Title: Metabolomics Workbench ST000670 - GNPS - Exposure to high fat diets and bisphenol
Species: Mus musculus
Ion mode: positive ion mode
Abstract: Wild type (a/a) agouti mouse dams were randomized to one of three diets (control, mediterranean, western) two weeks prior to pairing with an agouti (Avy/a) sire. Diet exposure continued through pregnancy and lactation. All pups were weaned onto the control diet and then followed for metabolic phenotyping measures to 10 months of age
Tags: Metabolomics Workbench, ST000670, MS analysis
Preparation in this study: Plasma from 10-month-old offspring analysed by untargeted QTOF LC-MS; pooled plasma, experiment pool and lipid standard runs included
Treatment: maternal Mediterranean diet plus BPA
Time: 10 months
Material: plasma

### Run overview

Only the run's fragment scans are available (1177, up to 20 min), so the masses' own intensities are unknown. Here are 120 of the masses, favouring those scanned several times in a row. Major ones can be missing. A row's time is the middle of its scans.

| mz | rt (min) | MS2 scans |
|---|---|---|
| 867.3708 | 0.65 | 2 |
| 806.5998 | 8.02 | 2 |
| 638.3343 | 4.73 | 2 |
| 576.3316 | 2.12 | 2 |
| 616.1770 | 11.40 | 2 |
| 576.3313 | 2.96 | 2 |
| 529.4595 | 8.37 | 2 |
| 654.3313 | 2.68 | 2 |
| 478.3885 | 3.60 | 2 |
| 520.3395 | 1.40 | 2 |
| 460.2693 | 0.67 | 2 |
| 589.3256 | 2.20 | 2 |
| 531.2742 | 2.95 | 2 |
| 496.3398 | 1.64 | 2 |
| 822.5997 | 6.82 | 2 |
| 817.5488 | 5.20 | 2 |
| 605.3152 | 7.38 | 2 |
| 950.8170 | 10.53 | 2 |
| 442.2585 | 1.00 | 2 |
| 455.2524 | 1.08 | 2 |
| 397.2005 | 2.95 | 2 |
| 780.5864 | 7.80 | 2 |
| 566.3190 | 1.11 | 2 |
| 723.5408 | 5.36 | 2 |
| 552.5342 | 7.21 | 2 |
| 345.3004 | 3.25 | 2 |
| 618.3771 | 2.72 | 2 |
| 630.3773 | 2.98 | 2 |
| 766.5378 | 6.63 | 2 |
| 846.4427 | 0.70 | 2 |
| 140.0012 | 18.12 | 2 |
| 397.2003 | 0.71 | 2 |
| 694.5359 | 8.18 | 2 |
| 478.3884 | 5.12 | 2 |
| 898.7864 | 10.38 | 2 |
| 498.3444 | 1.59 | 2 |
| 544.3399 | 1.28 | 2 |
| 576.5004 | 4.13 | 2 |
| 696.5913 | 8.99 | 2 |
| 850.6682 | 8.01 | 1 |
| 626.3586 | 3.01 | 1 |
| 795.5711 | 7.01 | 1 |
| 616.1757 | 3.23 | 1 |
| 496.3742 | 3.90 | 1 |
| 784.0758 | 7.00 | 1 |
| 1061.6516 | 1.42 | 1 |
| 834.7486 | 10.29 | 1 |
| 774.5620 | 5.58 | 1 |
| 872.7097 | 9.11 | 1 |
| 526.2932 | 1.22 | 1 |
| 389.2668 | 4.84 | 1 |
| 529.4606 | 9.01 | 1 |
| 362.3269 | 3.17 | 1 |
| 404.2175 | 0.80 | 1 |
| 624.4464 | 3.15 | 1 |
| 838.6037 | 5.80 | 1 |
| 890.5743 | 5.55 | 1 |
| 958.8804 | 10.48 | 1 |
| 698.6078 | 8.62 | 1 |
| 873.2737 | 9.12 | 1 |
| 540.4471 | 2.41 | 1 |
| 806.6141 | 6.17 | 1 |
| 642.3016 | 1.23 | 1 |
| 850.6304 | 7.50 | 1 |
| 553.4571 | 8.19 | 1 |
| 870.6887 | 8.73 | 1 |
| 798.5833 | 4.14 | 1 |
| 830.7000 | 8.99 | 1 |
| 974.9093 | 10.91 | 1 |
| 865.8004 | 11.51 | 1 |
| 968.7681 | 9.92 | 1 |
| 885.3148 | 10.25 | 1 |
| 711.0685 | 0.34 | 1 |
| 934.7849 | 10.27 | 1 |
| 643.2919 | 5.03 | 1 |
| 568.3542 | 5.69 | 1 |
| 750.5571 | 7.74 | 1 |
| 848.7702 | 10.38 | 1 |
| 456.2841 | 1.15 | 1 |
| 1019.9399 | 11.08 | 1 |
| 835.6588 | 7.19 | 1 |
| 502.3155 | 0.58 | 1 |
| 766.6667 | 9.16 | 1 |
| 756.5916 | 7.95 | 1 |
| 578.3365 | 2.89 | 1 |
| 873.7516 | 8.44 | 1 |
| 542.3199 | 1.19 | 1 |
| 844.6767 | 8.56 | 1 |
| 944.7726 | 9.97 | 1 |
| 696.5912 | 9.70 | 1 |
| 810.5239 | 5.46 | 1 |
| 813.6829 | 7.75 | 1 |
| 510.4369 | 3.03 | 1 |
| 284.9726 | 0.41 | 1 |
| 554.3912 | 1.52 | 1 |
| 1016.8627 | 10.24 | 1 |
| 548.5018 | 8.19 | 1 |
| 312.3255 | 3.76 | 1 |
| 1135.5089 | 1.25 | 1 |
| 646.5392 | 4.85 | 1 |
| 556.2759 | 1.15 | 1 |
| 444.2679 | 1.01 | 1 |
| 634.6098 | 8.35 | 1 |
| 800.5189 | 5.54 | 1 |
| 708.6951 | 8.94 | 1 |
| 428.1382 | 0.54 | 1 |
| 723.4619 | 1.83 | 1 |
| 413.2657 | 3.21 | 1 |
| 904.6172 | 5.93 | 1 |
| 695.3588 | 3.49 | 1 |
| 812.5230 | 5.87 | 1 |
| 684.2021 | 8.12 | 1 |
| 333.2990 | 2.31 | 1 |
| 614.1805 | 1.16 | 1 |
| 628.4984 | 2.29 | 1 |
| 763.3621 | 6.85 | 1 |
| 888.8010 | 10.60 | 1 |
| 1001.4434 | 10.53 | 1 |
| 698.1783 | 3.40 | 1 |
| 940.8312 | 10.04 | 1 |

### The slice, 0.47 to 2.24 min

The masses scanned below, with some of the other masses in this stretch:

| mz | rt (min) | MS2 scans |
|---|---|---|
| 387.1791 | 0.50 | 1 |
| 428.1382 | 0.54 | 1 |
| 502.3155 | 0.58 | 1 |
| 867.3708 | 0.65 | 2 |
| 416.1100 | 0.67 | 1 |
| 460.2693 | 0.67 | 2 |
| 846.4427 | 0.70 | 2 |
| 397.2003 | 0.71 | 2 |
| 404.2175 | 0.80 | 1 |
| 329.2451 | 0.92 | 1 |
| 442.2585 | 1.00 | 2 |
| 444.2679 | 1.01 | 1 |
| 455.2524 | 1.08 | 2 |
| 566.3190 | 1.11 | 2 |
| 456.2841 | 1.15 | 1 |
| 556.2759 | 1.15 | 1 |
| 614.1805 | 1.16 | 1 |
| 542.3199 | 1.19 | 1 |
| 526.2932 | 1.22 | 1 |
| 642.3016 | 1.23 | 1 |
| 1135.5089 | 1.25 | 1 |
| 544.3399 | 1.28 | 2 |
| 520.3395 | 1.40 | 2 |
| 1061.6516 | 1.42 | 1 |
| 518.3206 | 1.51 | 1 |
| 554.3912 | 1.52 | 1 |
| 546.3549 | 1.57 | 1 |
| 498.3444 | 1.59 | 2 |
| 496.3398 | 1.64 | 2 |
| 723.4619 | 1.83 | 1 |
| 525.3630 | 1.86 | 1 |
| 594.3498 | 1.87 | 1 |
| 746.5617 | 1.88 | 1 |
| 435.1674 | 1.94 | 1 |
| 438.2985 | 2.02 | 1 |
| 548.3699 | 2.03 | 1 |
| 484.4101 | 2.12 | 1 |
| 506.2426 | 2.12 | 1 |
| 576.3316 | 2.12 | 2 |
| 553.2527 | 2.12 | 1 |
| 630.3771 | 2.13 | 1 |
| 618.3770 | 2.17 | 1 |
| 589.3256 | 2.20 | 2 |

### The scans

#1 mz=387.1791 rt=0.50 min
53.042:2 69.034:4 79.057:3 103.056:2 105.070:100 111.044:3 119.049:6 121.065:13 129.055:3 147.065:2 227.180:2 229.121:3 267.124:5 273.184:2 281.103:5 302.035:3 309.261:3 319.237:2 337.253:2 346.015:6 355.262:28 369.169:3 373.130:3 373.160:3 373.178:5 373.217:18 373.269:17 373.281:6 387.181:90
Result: Ion C22H27O6+, likely [M+H]+ of C22H26O6; structure open.
Assigned peaks: 387.181: C22H27O6+ precursor; 281.103: C14H17O6+; 267.124: C14H19O5+; 121.065: C8H9O+; 119.049: C8H7O+; 105.070: C8H9+
Possible structures for C22H26O6 [M+H]+ (probability): Cc1ccc(C2OC3COC(c4ccc(C)cc4)OC3C(C(O)CO)O2)cc1, p=0.33; Cc1ccc(COC2OC3COC(c4ccc(C)cc4)OC3C(O)C2O)cc1, p=0.10; Cc1ccccc1C1OC2COC(c3ccccc3C)OC2C(C(O)CO)O1, p=0.05; Cc1ccc(C2OCC(C(O)C(O)C3COC(c4ccc(C)cc4)O3)O2)cc1, p=0.04; Cc1ccc(C2OCC(C3OC(c4ccc(C)cc4)OC3C(O)CO)O2)cc1, p=0.04; something else, p=0.44

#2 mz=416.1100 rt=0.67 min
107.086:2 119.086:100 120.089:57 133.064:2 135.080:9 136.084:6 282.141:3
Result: Low-mass fragments fit 119.086 C9H11+. Ranked ion formulas (unconfirmed): C20H22N3O3S2+, score 0.34.

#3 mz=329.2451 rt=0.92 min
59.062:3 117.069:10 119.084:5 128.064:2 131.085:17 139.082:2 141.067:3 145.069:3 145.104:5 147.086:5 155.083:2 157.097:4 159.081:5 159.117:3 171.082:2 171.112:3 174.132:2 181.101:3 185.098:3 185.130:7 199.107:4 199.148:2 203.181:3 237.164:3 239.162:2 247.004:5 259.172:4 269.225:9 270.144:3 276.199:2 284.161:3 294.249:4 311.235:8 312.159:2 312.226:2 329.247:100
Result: Tentative composition C22H33O2+. The call may need more than this one scan.

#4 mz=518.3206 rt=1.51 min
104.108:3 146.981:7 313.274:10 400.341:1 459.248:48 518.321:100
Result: Ion formula C24H50NNaO7P+; adduct and structure open. Class: Glycerophospholipids.
Assigned peaks: 518.321: C24H50NNaO7P+ precursor; 459.248: C21H41NaO7P+; 313.274: C19H37O3+; 146.981: C2H5NaO4P+; 104.108: C5H14NO+

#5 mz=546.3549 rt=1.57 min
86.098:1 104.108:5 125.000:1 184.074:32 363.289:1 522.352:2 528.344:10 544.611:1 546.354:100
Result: Fragments are those of a lysophosphatidylcholine. Mass fits LPC 20:3, C28H52NO7P, as [M+H]+.
Assigned peaks: 546.354: C28H53NO7P+ precursor; 528.344: C28H51NO6P+; 184.074: C5H15NO4P+; 104.108: C5H14NO+

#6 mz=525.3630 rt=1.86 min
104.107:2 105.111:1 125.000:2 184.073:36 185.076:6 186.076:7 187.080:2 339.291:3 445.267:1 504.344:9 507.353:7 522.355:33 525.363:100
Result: Mass differences fit H2O to 507.353. Low-mass fragments fit 104.107 C5H14NO+.

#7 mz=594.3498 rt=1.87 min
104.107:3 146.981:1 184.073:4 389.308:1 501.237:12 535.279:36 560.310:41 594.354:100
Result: Tentative composition C30H54NNaO7P+. Another ion of the same compound would help confirm this.
Assigned peaks: 594.354: C30H54NNaO7P+ precursor; 535.279: C27H45NaO7P+; 104.107: C5H14NO+

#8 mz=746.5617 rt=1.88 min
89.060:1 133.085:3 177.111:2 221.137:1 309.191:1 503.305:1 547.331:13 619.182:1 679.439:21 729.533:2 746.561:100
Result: Tentative composition C37H80NO13+.

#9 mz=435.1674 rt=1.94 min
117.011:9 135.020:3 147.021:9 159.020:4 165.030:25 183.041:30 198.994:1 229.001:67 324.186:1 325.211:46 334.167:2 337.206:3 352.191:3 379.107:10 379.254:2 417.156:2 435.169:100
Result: Ion C19H33O7P2+, likely [M+H]+ of C19H32O7P2; structure open.

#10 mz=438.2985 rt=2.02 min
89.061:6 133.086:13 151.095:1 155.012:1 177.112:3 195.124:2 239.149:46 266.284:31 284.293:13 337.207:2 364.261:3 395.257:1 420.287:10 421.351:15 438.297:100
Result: Tentative composition C21H45NO6P+.
Assigned peaks: 438.297: C21H45NO6P+ precursor; 420.287: C21H43NO5P+; 364.261: C18H39NO4P+; 284.293: C18H38NO+; 266.284: C18H36N+

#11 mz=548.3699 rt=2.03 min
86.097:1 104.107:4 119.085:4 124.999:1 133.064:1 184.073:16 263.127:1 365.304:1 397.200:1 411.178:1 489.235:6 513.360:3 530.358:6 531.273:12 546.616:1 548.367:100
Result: lysophosphatidylcholine; LPC 20:2; C28H54NO7P; [M+H]+. Double-bond position and branching are not determined.
Assigned peaks: 548.367: C28H55NO7P+ precursor; 530.358: C28H53NO6P+; 513.360: C28H52NO5P+•; 263.127: C15H19O4+; 184.073: C5H15NO4P+; 133.064: C9H9O+; 119.085: C9H11+; 104.107: C5H14NO+

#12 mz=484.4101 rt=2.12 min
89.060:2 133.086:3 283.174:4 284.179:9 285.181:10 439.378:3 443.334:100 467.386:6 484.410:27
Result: Tentative composition C25H56NO7+. What was isolated is the M+2 isotope of that ion.

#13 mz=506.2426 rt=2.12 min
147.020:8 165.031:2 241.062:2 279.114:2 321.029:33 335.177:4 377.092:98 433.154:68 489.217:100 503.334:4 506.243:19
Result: Ion C23H42NO7P2+, likely [M+NH4]+ of C23H38O7P2; structure open.
Assigned peaks: 506.243: C23H42NO7P2+ precursor; 489.217: C23H39O7P2+; 433.154: C19H31O7P2+; 377.092: C15H23O7P2+; 321.029: C11H15O7P2+; 147.020: C5H8O3P+
Possible structures for C23H38O7P2 [M+NH4]+ (probability): CC(C)(C)c1cc(C(C)(C)C)c(OP2OCC3(CO2)COP(=O)(O)OC3)c(C(C)(C)C)c1 (in silico), p=0.18; something else, p=0.82

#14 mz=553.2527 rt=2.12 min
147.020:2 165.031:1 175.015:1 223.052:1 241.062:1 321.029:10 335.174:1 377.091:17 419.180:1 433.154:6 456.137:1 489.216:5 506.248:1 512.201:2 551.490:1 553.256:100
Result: Tentative composition C33H38NaO6+. Another ion of the same compound would help confirm this.

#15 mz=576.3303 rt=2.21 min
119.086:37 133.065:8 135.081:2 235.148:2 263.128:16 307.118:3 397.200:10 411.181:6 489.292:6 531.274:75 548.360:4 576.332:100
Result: Mass differences fit C2H7N to 531.274. Low-mass fragments fit 119.086 C9H11+. Ranked ion formulas (unconfirmed): C28H51NO9P+, score 0.30.

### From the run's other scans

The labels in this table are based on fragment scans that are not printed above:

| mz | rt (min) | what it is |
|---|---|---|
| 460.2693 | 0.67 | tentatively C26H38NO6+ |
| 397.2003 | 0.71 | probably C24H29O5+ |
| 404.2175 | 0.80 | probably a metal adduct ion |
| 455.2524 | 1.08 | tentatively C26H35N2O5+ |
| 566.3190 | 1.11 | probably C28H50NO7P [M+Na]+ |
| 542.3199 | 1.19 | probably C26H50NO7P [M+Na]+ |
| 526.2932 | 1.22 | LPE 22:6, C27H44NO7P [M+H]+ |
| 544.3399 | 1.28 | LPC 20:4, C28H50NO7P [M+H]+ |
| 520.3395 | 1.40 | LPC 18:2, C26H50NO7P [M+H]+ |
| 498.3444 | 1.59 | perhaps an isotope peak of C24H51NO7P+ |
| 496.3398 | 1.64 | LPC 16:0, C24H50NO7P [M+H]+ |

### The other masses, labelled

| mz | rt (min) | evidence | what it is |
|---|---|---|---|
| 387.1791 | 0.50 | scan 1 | probably C22H26O6 [M+H]+ |
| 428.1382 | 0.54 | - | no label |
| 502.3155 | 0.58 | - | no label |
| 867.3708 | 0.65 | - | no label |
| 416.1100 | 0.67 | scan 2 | no label |
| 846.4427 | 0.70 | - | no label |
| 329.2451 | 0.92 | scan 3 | tentatively C22H33O2+ |
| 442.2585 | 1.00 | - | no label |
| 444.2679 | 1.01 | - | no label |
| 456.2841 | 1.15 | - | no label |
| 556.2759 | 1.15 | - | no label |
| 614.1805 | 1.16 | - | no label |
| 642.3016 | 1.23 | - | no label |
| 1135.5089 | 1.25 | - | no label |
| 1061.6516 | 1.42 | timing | probably [2M+Na]+ of the molecule that gives 520.3395 (LPC 18:2) |
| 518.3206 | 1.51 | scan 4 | C24H50NNaO7P+ |
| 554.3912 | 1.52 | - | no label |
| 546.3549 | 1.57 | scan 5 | LPC 20:3, C28H52NO7P [M+H]+ |
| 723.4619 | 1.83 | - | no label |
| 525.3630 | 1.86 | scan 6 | no label |
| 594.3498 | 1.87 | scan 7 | tentatively C30H54NNaO7P+ |
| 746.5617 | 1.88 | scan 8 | tentatively C37H80NO13+ |
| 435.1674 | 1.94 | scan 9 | probably C19H32O7P2 [M+H]+ |
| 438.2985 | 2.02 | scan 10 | tentatively C21H45NO6P+ |
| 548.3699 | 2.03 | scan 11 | LPC 20:2, C28H54NO7P [M+H]+ |
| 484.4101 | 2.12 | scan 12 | perhaps an isotope peak of C25H56NO7+ |
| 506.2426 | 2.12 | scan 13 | probably C23H38O7P2 [M+NH4]+ |
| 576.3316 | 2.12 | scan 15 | no label |
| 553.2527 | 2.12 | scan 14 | tentatively C33H38NaO6+ |
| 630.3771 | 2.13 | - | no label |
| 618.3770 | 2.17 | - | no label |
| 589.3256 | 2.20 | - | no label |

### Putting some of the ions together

- At 1.40 min, 2 masses probably come from one molecule, LPC 18:2 (C26H50NO7P): 520.3395 [M+H]+ and 1061.6516 [2M+Na]+.